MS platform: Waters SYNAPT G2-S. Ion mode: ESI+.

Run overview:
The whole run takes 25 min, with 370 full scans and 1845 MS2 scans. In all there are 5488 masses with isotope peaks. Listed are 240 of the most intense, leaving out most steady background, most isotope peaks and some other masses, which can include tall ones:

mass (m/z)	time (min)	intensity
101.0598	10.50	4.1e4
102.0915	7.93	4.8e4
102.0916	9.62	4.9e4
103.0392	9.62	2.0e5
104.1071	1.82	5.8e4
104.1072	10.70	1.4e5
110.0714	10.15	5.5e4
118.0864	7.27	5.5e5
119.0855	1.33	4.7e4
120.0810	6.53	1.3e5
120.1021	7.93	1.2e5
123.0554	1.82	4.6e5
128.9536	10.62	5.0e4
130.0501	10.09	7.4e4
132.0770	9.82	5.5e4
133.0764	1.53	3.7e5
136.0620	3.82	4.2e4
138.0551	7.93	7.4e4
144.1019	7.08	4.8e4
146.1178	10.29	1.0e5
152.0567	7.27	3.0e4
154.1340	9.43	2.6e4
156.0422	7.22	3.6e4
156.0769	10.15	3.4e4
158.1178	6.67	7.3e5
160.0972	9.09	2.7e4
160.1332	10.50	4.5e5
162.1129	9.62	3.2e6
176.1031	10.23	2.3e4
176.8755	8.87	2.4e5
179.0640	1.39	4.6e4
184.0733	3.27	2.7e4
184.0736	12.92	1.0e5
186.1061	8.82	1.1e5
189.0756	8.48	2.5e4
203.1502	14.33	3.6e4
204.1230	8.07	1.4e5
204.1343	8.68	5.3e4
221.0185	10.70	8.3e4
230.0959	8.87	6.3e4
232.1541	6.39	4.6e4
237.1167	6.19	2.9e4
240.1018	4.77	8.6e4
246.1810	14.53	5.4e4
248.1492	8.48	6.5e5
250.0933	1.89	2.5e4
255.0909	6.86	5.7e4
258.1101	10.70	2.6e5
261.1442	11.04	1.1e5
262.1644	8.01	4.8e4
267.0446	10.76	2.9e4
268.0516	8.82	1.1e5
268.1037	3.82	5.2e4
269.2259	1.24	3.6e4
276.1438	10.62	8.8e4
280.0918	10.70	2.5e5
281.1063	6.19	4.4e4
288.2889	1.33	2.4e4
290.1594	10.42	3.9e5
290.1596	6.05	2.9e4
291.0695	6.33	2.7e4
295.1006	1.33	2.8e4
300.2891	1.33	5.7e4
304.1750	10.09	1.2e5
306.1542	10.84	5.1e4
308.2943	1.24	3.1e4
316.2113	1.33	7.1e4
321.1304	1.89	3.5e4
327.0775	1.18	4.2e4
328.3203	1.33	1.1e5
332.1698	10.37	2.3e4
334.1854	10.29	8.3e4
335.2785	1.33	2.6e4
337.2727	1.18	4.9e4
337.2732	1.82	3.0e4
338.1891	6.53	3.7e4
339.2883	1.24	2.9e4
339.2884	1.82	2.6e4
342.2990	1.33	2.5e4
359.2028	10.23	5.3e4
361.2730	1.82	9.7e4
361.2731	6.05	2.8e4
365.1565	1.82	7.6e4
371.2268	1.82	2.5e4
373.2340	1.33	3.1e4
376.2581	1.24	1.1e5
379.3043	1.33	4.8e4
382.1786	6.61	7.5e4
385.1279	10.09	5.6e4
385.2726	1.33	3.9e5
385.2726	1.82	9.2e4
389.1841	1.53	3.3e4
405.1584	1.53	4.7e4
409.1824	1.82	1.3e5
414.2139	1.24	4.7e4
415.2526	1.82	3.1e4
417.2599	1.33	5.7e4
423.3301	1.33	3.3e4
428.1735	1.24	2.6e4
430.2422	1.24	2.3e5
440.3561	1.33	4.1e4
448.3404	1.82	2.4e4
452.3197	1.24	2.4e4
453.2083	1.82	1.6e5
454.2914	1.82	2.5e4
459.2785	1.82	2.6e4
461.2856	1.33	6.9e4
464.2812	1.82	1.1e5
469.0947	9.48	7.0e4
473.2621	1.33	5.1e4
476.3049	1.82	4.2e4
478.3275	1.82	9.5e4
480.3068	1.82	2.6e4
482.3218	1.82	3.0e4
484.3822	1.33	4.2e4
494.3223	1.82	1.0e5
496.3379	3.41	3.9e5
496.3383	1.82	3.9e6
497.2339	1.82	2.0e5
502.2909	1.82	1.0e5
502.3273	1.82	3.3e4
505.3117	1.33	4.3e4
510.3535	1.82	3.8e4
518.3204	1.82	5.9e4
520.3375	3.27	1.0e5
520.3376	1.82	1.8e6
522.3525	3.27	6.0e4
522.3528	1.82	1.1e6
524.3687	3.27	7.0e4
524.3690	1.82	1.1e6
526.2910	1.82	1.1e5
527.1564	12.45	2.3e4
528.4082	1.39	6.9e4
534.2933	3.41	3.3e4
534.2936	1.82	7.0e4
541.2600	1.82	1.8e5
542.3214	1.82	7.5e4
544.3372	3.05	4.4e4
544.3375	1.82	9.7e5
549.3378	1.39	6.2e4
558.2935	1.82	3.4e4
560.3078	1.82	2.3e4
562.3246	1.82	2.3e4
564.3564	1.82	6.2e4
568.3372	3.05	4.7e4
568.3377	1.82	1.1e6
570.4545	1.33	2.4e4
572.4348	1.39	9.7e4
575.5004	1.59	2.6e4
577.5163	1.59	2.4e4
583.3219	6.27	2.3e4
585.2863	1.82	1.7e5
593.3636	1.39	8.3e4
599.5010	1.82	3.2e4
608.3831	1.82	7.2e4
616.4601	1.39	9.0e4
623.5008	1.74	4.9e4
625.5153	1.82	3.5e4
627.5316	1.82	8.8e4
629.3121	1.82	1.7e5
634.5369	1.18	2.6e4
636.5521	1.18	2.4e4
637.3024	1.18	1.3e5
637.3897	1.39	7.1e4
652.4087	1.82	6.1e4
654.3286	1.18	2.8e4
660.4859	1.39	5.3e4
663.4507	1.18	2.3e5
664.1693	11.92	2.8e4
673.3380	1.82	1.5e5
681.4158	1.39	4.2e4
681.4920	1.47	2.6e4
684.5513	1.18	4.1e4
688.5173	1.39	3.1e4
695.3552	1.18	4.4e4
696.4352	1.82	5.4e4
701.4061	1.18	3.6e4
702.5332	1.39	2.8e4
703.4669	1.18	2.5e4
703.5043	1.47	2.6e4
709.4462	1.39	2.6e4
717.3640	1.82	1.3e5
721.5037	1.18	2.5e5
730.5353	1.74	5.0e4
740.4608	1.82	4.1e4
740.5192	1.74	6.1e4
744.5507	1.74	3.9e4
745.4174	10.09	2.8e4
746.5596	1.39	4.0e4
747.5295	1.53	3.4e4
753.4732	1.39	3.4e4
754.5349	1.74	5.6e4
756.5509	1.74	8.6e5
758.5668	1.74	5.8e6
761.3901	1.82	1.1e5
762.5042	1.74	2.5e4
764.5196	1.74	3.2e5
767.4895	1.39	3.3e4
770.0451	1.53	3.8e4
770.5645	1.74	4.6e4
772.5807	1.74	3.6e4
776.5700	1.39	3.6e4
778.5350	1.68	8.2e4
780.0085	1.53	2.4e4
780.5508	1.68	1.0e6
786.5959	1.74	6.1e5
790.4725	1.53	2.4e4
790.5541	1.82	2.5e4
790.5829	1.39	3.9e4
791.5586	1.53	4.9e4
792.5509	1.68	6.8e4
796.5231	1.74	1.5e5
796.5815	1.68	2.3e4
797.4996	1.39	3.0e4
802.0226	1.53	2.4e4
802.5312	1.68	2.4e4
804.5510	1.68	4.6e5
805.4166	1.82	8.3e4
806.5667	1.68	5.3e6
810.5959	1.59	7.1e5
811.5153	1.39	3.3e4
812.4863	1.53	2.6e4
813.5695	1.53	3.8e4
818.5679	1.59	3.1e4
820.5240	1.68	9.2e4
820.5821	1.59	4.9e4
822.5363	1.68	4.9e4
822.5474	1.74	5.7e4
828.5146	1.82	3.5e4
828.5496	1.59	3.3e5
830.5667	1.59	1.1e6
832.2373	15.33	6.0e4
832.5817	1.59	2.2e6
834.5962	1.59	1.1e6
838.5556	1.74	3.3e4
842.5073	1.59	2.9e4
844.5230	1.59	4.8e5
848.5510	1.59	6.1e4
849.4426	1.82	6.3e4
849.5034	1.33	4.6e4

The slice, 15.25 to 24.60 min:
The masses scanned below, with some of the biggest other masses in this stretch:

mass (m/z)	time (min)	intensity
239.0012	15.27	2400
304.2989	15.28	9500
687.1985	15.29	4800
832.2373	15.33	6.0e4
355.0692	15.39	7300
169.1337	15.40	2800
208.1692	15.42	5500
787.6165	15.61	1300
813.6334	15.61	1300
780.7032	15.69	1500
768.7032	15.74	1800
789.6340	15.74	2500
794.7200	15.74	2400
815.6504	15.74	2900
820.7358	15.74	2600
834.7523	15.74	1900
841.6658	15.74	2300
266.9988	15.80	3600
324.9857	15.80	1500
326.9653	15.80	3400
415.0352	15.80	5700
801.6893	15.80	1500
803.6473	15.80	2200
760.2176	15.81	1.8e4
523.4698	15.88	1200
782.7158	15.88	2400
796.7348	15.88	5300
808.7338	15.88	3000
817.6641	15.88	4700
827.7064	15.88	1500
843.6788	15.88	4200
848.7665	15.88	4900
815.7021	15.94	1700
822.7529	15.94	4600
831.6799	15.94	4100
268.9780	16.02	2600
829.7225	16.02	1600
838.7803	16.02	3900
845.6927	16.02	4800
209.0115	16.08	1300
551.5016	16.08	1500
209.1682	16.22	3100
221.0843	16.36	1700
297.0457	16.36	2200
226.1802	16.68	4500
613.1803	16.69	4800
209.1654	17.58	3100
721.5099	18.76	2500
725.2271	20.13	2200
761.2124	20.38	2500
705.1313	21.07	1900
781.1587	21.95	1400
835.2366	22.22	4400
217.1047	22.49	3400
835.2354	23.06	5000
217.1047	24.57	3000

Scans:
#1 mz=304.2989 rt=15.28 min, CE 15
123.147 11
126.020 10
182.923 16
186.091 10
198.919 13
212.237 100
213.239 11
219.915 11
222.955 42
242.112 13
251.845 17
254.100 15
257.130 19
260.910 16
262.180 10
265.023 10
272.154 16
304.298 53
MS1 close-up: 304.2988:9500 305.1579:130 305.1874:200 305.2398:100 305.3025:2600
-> Tentatively Benzododecinium, CCCCCCCCCCCC[N+](C)(C)Cc1ccccc1 or a related isomer (C21H38N, [M]+). Much of the strong signal is not assigned to this ion.

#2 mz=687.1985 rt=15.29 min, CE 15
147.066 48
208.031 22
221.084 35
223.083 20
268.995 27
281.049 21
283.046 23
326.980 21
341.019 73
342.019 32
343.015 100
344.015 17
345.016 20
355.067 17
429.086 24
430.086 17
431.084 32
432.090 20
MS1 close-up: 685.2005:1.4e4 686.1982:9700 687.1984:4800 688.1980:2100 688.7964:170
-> Formula candidates: C25H40N2O18P+ 0.09.

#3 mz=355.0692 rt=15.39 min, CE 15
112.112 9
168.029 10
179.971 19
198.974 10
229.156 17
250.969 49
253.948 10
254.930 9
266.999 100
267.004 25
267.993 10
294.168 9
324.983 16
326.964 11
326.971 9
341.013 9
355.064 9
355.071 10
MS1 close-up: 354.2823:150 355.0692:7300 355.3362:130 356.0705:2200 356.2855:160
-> By mass alone: 112.112 C7H14N+.

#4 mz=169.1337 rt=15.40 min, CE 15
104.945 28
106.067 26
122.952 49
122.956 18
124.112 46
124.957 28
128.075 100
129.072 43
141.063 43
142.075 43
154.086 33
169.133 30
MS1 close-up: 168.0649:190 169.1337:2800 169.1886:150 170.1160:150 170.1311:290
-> Neutral losses: CH3NO to 124.112. By mass alone: 124.112 C8H14N+.

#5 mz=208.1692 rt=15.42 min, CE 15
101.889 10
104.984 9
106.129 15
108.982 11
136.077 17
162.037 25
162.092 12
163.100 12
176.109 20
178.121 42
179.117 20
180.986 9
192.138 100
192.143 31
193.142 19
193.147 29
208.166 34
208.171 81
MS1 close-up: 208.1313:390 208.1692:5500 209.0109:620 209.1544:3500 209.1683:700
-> Ion formula probably C13H22NO+.

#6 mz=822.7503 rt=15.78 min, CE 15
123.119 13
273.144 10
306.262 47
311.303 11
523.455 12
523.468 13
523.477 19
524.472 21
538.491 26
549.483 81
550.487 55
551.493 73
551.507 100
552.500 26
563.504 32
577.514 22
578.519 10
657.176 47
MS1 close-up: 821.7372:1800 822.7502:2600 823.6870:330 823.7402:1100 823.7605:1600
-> Ion formula C51H100NO6+; adduct and structure open. Estimated probability 0.93.
Peaks:
- 563.504 C36H67O4+
- 552.500 C34H66NO4+
- 551.507 C35H67O4+
- 550.487 C34H64NO4+
- 524.472 C32H62NO4+
- 306.262 C16H36NO4+

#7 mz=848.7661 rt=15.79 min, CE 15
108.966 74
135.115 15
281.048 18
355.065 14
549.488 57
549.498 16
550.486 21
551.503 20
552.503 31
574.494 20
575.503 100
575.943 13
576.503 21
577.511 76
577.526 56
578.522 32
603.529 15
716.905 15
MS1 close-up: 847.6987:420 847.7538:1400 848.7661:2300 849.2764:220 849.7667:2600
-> Ion formula C53H102NO6+; adduct and structure open. Estimated probability 0.90. Likely class: Glycerolipids.
Peaks:
- 577.511 C36H67NO4+•
- 576.503 C36H66NO4+
- 575.503 C37H67O4+
- 574.494 C37H66O4+•
- 552.503 C34H66NO4+
- 551.503 C35H67O4+
- 550.486 C34H64NO4+
- 549.488 C35H65O4+

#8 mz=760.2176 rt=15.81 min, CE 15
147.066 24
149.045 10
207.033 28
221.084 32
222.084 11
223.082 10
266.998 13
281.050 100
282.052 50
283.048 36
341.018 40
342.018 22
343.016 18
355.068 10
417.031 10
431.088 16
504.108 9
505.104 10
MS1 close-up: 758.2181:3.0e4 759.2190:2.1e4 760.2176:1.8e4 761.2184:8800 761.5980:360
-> Reads as siloxane background ion. Estimated probability 0.95.

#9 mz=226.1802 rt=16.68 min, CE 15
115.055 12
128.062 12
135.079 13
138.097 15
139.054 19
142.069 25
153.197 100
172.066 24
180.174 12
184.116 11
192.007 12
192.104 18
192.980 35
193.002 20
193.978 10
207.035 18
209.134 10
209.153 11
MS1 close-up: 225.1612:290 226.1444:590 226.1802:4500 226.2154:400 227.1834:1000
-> Ion formula probably C13H24NO2+. Much of the strong signal is not assigned to this ion.

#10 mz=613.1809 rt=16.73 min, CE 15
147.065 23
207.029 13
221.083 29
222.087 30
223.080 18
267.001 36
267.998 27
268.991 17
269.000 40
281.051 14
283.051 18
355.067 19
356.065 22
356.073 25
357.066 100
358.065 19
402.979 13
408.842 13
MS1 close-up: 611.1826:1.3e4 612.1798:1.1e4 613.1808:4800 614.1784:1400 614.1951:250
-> Not annotated.

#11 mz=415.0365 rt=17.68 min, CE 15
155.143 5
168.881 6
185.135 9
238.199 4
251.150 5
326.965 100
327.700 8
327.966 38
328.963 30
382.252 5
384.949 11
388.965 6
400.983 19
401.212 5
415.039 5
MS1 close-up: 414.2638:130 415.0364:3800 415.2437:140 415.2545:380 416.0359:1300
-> Formula candidates: C16H16ClN2O7S+ 0.12.

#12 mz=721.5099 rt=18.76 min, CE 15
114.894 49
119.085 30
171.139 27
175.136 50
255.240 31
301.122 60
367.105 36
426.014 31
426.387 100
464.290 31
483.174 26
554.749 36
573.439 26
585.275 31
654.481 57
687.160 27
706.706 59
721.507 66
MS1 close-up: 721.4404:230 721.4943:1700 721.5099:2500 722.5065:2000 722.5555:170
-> By mass alone: 171.139 C10H19O2+, 119.085 C9H11+. The spectrum may be mixed.

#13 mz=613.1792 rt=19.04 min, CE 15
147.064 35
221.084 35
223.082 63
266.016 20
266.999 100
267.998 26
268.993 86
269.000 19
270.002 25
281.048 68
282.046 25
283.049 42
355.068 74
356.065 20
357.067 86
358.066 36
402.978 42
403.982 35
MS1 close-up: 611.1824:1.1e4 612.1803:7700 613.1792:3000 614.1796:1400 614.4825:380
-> Formula candidates: C19H38N2O18P+ 0.09.

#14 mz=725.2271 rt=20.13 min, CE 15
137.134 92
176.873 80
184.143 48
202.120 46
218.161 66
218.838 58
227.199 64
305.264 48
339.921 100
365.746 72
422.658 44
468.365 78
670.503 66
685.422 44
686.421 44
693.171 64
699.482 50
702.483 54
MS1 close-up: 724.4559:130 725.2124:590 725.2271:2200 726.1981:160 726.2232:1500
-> Ion formula probably C33H41O18+. Much of the strong signal is not assigned to this ion. The spectrum may be mixed.

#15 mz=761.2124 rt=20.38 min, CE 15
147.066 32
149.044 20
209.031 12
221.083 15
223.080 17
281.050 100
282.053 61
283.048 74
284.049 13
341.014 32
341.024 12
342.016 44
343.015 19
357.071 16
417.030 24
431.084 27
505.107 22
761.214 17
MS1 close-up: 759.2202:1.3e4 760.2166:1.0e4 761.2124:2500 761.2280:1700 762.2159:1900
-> Reads as siloxane background ion. A better scan would help confirm this. Estimated probability 0.93. The spectrum may be mixed.

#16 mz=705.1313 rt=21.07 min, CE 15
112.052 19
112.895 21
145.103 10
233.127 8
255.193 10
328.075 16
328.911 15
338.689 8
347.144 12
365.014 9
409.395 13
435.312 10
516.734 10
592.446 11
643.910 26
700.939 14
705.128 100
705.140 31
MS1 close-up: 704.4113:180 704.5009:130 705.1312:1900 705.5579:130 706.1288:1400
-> By mass alone: 145.103 C11H13+. The spectrum may be mixed.

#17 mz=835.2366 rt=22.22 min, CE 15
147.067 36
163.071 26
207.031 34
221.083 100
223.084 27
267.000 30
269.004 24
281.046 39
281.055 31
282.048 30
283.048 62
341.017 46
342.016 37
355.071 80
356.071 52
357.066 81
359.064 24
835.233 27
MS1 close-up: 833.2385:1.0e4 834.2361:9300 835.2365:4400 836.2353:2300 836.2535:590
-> Reads as siloxane background ion. Estimated probability 0.95.

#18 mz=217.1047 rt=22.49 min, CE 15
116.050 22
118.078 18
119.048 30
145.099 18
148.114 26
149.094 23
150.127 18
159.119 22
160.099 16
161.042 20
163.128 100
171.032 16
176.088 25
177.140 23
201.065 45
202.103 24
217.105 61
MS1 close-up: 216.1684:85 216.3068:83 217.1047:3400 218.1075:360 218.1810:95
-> Neutral losses: C4H8 to 161.042.

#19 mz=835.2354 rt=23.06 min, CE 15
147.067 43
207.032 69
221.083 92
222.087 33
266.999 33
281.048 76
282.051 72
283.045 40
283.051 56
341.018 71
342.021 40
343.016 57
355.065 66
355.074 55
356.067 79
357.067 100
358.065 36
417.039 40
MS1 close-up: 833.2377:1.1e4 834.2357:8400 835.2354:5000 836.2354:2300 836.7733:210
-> Reads as siloxane background ion. Estimated probability 0.95.

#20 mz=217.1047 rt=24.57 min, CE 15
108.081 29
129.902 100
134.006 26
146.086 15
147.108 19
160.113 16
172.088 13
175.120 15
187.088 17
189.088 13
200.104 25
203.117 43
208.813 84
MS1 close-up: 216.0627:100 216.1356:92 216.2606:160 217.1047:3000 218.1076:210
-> By mass alone: 108.081 C7H10N+.

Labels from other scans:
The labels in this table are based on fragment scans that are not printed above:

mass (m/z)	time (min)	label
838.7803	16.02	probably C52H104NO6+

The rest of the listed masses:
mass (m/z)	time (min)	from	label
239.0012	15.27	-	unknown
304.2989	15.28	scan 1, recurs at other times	tentatively Benzododecinium or an isomer, C21H38N [M]+ (the spectrum may be mixed), usually a lab contaminant (perhaps background, or a peak's tail)
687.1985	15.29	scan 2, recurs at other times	unknown (perhaps background, or a peak's tail)
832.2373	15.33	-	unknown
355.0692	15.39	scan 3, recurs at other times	unknown (perhaps background, or a peak's tail)
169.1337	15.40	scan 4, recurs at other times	unknown (perhaps background, or a peak's tail)
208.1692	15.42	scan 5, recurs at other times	tentatively C13H22NO+ (perhaps background, or a peak's tail)
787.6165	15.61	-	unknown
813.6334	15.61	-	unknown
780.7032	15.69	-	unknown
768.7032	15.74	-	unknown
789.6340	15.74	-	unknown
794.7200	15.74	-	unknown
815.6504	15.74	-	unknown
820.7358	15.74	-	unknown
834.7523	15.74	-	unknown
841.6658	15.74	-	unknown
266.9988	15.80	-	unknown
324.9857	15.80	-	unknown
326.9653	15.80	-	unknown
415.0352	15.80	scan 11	unknown
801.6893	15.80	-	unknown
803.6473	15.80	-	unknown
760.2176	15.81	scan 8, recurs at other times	probably a siloxane background ion (perhaps background, or a peak's tail)
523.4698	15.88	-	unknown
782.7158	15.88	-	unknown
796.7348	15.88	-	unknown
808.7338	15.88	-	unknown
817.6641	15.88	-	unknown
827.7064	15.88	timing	probably [M+Na]+ of the molecule that gives 822.7529 (C51H96O6)
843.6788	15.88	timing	probably [M+K]+ of the molecule that gives 822.7529 (C51H96O6)
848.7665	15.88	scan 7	C53H102NO6+
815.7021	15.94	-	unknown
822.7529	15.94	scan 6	C51H100NO6+, which with 827.7064 and 843.6788 fits [M+NH4]+ of C51H96O6
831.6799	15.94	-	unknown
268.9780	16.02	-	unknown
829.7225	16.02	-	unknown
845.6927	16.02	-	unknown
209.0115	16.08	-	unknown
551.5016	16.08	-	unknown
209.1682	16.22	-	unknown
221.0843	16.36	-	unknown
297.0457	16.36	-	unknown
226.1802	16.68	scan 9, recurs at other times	tentatively C13H24NO2+ (the spectrum may be mixed) (perhaps background, or a peak's tail)
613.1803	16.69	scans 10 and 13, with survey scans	probably an isotope peak of 611.1825
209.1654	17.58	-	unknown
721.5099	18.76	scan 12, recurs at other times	unknown (perhaps background, or a peak's tail)
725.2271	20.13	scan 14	tentatively C33H41O18+ (the spectrum may be mixed)
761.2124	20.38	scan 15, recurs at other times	probably a siloxane background ion (perhaps background, or a peak's tail)
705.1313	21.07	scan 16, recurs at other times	unknown (perhaps background, or a peak's tail)
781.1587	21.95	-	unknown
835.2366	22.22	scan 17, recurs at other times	probably a siloxane background ion (perhaps background, or a peak's tail)
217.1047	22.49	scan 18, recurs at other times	unknown (perhaps background, or a peak's tail)
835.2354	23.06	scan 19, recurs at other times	probably a siloxane background ion (perhaps background, or a peak's tail)
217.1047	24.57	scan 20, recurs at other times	unknown (perhaps background, or a peak's tail)

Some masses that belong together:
- At 15.94 min, 3 masses probably come from one molecule, C51H96O6: 822.7529 [M+NH4]+, 827.7064 [M+Na]+ and 843.6788 [M+K]+.